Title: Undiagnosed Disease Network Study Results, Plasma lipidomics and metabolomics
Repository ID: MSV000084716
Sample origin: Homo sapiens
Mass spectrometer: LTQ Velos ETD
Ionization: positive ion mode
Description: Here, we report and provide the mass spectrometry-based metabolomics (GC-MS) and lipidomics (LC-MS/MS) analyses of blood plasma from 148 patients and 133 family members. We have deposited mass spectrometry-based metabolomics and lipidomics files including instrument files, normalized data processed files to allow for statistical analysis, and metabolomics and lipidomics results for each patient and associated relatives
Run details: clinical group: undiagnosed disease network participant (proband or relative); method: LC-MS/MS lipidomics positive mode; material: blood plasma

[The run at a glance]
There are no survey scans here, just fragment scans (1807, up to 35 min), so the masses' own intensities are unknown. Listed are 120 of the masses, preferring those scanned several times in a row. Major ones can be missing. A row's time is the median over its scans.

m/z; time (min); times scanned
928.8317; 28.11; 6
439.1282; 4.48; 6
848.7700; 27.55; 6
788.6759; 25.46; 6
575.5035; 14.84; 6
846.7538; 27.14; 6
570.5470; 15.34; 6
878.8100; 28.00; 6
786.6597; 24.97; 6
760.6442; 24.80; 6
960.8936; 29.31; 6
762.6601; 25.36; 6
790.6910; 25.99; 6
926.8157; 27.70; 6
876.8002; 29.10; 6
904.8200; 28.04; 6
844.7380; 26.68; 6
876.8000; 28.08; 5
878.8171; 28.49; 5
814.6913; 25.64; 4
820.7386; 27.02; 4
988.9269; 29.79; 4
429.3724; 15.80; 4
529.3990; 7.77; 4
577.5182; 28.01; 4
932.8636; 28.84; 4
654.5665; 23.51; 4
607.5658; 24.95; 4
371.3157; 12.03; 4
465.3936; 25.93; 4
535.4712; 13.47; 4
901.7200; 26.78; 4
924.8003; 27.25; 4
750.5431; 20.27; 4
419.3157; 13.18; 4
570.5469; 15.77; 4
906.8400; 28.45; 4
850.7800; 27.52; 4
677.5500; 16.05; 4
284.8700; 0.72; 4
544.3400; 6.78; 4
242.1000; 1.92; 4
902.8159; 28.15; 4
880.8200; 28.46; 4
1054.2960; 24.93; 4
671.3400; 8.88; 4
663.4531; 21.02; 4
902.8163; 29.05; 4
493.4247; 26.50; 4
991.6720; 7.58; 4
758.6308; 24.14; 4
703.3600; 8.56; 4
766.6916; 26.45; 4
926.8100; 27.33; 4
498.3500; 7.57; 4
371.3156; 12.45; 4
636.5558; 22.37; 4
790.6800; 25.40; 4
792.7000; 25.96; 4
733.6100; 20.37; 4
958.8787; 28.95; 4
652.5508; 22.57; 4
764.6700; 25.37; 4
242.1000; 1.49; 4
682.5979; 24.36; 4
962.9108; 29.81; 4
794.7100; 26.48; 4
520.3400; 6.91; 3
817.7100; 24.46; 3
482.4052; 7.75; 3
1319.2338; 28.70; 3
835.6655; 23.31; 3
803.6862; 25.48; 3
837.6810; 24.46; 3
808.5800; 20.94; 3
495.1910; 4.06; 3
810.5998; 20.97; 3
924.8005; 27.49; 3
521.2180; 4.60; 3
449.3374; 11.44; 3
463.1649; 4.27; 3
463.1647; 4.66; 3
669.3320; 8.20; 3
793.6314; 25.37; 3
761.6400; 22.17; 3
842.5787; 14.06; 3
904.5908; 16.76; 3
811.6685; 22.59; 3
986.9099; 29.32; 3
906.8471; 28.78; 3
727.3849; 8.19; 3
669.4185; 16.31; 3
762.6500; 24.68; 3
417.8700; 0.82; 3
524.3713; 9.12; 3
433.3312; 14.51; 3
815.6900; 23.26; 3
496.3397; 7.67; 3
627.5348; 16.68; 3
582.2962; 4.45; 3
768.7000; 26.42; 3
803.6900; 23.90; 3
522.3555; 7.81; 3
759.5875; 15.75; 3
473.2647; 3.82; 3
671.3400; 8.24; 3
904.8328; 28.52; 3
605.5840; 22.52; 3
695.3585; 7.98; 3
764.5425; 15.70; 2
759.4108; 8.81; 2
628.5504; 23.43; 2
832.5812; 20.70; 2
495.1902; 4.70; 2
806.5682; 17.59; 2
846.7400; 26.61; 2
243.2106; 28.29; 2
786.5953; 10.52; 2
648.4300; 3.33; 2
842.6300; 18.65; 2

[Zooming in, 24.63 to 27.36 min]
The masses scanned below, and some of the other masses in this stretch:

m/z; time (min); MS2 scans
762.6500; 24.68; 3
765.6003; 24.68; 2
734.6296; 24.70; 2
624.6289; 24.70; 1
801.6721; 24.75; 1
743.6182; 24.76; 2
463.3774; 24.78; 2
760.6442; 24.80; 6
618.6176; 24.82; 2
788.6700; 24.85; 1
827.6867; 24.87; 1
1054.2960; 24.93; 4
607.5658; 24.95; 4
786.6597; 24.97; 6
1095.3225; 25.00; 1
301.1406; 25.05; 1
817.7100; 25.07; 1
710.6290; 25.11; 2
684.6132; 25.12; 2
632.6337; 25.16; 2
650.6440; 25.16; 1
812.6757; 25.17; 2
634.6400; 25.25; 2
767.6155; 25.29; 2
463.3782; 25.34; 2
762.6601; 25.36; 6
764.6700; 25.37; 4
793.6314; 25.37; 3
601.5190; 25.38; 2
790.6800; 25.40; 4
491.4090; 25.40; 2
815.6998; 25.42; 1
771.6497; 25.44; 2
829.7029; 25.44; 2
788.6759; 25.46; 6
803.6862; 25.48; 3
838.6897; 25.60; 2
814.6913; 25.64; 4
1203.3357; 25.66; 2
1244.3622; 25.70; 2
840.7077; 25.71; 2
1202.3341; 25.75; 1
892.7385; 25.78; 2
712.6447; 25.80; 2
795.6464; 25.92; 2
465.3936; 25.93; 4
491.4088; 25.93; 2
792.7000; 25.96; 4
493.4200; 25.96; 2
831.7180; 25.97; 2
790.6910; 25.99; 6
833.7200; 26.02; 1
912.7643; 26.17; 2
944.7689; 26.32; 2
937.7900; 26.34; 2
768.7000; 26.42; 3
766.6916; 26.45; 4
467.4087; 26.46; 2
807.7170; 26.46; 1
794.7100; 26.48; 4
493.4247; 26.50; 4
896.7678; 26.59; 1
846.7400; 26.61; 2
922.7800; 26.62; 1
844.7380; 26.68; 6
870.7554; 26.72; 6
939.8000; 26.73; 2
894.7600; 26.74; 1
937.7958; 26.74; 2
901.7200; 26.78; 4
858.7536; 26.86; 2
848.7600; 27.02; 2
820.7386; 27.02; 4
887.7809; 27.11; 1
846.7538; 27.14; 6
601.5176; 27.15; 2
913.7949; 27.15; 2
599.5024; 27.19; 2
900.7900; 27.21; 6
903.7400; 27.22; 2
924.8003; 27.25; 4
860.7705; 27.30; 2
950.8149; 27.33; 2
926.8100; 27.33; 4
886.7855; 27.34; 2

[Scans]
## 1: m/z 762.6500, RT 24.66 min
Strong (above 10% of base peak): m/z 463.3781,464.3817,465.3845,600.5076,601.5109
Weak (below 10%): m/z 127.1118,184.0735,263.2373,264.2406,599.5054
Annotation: Ion formula probably C47H86NO6+. What was isolated is the M+2 isotope of that ion.

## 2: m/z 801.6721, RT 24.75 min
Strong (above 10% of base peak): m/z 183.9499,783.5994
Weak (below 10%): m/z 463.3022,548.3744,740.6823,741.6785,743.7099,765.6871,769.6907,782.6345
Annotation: Ion formula probably C49H89N2O6+. Another ion of the same compound would help confirm this. Some main peaks are unassigned, so the spectrum may be mixed.

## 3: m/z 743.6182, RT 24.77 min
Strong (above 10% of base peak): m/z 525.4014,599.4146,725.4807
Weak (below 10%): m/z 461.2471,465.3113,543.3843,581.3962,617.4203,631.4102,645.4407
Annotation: Ion formula probably C47H83O6+. A better scan would help confirm this. Some main peaks are unassigned, so the spectrum may be mixed.

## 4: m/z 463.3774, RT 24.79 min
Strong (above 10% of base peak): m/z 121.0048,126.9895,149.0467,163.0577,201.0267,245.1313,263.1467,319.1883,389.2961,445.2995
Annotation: Ion formula C29H51O4+; adduct and structure open. A better scan would help confirm this. Some main peaks are unassigned, so the spectrum may be mixed.

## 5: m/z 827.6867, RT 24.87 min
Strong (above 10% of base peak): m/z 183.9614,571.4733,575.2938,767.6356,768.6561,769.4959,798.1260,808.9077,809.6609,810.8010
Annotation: Ion formula probably C51H91N2O6+. Another ion of the same compound would help confirm this.

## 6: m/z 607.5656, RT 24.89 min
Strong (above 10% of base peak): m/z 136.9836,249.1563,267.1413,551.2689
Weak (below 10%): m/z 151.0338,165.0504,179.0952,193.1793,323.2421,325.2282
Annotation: Ion formula C39H75O4+; adduct and structure open. A better scan would help confirm this.

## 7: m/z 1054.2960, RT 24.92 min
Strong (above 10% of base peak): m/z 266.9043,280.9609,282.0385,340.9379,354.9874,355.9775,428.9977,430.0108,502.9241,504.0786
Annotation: Reads as siloxane background ion. A better scan would help confirm this. (p = 0.93)

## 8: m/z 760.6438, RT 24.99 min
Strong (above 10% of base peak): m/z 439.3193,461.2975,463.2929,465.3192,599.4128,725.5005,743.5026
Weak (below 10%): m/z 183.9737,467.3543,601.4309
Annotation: Ion formula C47H86NO6+; adduct and structure open. A better scan would help confirm this. Some main peaks are unassigned, so the spectrum may be mixed.

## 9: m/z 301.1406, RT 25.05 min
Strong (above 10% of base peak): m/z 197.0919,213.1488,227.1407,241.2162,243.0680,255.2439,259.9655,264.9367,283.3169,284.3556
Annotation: Ion formula probably C16H22NaO4+. A better scan would help confirm this. Some main peaks are unassigned, so the spectrum may be mixed.

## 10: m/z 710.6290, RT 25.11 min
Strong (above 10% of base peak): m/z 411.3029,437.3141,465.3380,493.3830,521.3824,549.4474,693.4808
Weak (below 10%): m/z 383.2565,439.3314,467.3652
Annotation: Ion formula C43H84NO6+; adduct and structure open. A better scan would help confirm this. Some main peaks are unassigned, so the spectrum may be mixed.

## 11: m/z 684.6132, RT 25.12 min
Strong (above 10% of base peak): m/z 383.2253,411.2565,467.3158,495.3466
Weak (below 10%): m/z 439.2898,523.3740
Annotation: Ion formula probably C41H82NO6+. Some main peaks are unassigned, so the spectrum may be mixed.

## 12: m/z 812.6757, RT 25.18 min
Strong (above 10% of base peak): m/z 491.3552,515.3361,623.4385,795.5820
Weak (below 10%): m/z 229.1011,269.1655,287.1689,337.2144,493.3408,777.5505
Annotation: Ion formula C51H90NO6+; adduct and structure open. A better scan would help confirm this. Some main peaks are unassigned, so the spectrum may be mixed.

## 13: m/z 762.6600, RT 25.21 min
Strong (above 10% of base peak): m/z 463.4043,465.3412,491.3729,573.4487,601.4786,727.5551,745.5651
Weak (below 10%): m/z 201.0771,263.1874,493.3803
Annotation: Ion formula C47H88NO6+; adduct and structure open. A better scan would help confirm this. Some main peaks are unassigned, so the spectrum may be mixed.

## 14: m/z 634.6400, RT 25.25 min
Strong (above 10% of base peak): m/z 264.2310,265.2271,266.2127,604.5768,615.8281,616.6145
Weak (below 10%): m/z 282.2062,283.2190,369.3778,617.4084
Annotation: A weak lead: Cer 42:1;O2, C42H83NO3, [M+H-H2O]+. What was isolated is the M+2 isotope of that ion. (p = 0.53)

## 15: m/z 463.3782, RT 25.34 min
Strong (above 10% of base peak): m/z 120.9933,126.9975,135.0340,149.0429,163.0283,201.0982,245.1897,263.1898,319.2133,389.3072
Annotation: Ion formula C29H51O4+; adduct and structure open. A better scan would help confirm this. Some main peaks are unassigned, so the spectrum may be mixed.

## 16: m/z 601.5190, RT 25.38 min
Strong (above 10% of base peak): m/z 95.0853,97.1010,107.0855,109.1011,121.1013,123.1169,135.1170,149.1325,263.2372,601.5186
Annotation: Ion formula probably C39H69O4+. (p = 0.85)

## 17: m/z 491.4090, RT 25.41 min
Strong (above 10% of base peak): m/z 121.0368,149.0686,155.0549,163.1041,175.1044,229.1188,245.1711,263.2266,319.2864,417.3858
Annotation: Ion formula C31H55O4+; adduct and structure open. A better scan would help confirm this. Some main peaks are unassigned, so the spectrum may be mixed.

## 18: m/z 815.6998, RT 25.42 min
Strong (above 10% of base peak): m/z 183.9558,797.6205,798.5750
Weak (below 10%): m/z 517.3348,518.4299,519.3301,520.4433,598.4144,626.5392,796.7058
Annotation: Ion formula probably C47H96N2O6P+.

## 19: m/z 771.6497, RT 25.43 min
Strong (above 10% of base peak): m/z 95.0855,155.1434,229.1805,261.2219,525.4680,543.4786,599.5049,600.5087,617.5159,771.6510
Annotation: C49H87O6+; most likely C49H86O6 as [M+H]+. No structure assigned. (p = 0.86)

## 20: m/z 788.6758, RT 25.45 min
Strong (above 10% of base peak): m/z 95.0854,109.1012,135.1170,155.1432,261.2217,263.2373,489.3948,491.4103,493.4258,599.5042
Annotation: Comes out with scan 19, and together they fit one molecule, C49H86O6, as [M+H]+ there and [M+NH4]+ here. triacylglycerol; TG 46:4; C49H86O6; [M+NH4]+.

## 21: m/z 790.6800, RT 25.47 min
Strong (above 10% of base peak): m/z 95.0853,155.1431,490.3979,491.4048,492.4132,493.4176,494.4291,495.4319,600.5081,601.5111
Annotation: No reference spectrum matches. No confident formula. Fragments with one fitting formula: 155.1431 C10H19O+, 95.0853 C7H11+.

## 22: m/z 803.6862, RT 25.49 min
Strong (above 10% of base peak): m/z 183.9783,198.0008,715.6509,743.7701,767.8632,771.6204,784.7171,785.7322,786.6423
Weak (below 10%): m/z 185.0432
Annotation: Ion formula C49H91N2O6+; adduct and structure open. Another ion of the same compound would help confirm this.

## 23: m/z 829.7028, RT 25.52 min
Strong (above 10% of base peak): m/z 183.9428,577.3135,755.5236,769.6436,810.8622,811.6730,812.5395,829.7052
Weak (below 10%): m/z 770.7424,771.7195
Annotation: Ion formula probably C51H93N2O6+. Another ion of the same compound would help confirm this.

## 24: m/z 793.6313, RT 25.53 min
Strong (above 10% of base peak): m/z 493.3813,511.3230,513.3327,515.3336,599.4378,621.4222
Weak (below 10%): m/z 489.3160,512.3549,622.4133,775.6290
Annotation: Comes out with scan 19, and together they fit one molecule, C49H86O6, as [M+H]+ there and [M+Na]+ here. So this ion is probably C49H86NaO6+.

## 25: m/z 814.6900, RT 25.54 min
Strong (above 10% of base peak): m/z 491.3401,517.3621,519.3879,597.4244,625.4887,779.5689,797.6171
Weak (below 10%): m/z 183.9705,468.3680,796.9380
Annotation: Ion formula C51H92NO6+; adduct and structure open. A better scan would help confirm this. Some main peaks are unassigned, so the spectrum may be mixed.

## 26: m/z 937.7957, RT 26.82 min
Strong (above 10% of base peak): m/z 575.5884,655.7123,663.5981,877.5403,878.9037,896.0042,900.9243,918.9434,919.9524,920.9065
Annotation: Ion formula probably C59H105N2O6+. Another ion of the same compound would help confirm this.

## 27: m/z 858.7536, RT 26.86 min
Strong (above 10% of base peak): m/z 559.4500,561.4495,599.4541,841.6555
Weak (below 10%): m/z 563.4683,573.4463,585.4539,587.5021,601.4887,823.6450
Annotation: Ion formula C54H100NO6+; adduct and structure open. A better scan would help confirm this. Some main peaks are unassigned, so the spectrum may be mixed.

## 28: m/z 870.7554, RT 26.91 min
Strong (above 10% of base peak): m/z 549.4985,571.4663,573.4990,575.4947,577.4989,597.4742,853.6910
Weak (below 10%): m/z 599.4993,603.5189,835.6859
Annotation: Ion formula probably C55H100NO6+.

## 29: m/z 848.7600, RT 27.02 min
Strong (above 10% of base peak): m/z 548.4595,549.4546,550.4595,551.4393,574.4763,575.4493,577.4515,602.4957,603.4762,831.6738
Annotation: Ion formula probably C53H100NO6+. What was isolated is the M+2 isotope of that ion.

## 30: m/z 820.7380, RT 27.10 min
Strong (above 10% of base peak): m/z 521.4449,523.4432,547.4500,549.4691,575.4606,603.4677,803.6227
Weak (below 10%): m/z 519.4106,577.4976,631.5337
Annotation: Ion formula C51H98NO6+; adduct and structure open. A better scan would help confirm this. Some main peaks are unassigned, so the spectrum may be mixed.

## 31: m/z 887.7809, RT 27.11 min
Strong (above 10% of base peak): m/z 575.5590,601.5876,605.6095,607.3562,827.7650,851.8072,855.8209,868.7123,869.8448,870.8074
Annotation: Ion formula probably C55H103N2O6+. Another ion of the same compound would help confirm this.

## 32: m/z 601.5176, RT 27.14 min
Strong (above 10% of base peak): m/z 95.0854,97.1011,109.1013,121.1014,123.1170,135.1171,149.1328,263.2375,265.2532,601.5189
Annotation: C39H69O4+; most likely C39H70O5 as [M+H-H2O]+. No structure assigned. (p = 0.84)

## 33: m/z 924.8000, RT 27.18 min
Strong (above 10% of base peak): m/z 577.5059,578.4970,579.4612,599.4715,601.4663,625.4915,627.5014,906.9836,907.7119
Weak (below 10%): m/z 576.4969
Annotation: Ion formula probably C59H106NO6+. A better scan would help confirm this. Some main peaks are unassigned, so the spectrum may be mixed.

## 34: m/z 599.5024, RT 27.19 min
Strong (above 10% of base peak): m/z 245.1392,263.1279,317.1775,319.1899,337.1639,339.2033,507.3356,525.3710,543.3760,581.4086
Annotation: Ion formula probably C39H67O4+. Some main peaks are unassigned, so the spectrum may be mixed.

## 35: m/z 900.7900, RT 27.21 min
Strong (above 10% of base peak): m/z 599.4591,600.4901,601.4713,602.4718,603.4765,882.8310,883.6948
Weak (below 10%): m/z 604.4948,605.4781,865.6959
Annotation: Ion formula probably C57H104NO6+. What was isolated is the M+2 isotope of that ion.

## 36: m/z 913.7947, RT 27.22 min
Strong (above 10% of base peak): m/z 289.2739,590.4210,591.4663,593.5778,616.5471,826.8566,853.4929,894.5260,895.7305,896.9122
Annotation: Ion formula probably C57H105N2O6+. Another ion of the same compound would help confirm this.

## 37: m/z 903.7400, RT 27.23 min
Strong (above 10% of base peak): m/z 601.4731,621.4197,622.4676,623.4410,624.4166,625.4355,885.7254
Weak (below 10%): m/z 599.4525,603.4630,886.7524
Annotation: Ion formula C57H100NaO6+; adduct and structure open. A better scan would help confirm this. Some main peaks are unassigned, so the spectrum may be mixed.

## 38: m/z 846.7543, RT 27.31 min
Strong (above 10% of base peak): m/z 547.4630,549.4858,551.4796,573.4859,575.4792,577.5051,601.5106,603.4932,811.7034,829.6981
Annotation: C53H100NO6+; most likely C53H96O6 as [M+NH4]+. No structure assigned.

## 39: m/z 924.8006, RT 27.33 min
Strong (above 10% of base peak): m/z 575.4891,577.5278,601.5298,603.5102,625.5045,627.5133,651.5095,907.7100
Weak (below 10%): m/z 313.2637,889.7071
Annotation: Ion formula probably C59H106NO6+. A better scan would help confirm this. Some main peaks are unassigned, so the spectrum may be mixed.

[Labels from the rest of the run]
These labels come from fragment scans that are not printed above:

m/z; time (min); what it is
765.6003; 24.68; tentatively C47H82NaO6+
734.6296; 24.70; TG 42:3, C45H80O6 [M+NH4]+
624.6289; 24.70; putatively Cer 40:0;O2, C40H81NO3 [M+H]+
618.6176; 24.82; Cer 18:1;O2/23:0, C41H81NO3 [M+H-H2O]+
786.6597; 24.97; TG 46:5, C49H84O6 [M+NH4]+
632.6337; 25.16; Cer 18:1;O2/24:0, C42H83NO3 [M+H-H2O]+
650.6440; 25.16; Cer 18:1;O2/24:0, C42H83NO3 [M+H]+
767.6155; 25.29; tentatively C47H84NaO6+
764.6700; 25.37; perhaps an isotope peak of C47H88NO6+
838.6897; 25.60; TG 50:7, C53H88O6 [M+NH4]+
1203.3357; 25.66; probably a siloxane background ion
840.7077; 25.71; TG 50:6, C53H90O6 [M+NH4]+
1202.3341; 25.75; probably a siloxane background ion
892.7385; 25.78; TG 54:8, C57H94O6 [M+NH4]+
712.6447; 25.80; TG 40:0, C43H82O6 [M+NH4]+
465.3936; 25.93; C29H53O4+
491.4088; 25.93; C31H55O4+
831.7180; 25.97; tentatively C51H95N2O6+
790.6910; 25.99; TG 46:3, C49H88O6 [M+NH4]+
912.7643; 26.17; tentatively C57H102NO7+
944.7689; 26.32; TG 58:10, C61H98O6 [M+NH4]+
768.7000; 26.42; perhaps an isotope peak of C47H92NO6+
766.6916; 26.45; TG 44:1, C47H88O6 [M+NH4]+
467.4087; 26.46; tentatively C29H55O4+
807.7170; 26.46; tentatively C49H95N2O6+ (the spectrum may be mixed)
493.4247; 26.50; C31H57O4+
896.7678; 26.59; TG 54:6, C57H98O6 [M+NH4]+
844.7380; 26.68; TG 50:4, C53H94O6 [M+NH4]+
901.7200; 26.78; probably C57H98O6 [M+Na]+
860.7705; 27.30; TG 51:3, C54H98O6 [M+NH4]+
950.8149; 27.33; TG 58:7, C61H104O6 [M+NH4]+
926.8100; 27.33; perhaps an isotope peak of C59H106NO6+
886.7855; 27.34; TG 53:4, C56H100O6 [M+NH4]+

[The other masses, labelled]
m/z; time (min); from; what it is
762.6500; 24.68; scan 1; perhaps an isotope peak of C47H86NO6+
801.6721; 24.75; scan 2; tentatively C49H89N2O6+ (the spectrum may be mixed)
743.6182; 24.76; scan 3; tentatively C47H83O6+ (the spectrum may be mixed)
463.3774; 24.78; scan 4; probably C29H51O4+ (the spectrum may be mixed)
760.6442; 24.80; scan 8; probably C47H86NO6+ (the spectrum may be mixed)
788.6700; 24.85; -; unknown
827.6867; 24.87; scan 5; tentatively C51H91N2O6+
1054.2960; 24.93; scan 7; probably a siloxane background ion
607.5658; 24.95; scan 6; probably C39H75O4+
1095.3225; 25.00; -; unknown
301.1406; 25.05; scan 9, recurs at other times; tentatively C16H22NaO4+ (the spectrum may be mixed) (perhaps background, or a peak's tail)
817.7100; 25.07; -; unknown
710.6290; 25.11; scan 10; probably C43H84NO6+ (the spectrum may be mixed)
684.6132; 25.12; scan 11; tentatively C41H82NO6+ (the spectrum may be mixed)
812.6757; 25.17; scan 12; probably C51H90NO6+ (the spectrum may be mixed)
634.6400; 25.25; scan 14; perhaps an isotope peak of C42H82NO2+
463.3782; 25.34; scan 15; probably C29H51O4+ (the spectrum may be mixed)
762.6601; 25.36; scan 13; probably C47H88NO6+ (the spectrum may be mixed)
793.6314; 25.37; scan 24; probably C49H86NaO6+
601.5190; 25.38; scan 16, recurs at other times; tentatively C39H69O4+ (perhaps background, or a peak's tail)
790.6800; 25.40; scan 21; unknown
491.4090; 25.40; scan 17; probably C31H55O4+ (the spectrum may be mixed)
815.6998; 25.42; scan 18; tentatively C47H96N2O6P+
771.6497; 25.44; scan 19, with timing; probably [M+H]+ of the molecule that gives 788.6759 (TG 46:4)
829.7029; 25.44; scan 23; tentatively C51H93N2O6+
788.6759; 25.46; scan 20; TG 46:4, C49H86O6 [M+NH4]+
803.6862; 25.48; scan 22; probably C49H91N2O6+
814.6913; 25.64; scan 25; probably C51H92NO6+ (the spectrum may be mixed)
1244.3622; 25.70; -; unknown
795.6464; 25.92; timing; probably [M+Na]+ of the molecule that gives 790.6910 (TG 46:3)
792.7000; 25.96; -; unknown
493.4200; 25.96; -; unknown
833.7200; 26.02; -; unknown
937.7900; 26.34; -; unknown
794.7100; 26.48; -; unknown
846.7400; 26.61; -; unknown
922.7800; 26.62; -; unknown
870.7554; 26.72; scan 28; tentatively C55H100NO6+
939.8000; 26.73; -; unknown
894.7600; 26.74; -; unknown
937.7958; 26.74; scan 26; tentatively C59H105N2O6+
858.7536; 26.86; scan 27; probably C54H100NO6+ (the spectrum may be mixed)
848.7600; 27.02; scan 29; perhaps an isotope peak of C53H100NO6+
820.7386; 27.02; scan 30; probably C51H98NO6+ (the spectrum may be mixed)
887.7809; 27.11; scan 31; tentatively C55H103N2O6+
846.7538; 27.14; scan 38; probably C53H96O6 [M+NH4]+
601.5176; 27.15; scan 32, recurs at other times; probably C39H70O5 [M+H-H2O]+ (perhaps background, or a peak's tail)
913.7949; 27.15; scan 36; tentatively C57H105N2O6+
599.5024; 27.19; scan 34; tentatively C39H67O4+ (the spectrum may be mixed)
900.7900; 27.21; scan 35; perhaps an isotope peak of C57H104NO6+
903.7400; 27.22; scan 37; probably C57H100NaO6+ (the spectrum may be mixed)
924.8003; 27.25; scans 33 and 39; tentatively C59H106NO6+ (the spectrum may be mixed)

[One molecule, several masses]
- At 25.46 min, 2 masses probably come from one molecule, TG 46:4 (C49H86O6): 788.6759 [M+NH4]+ and 771.6497 [M+H]+.
- At 25.99 min, 2 masses probably come from one molecule, TG 46:3 (C49H88O6): 790.6910 [M+NH4]+ and 795.6464 [M+Na]+.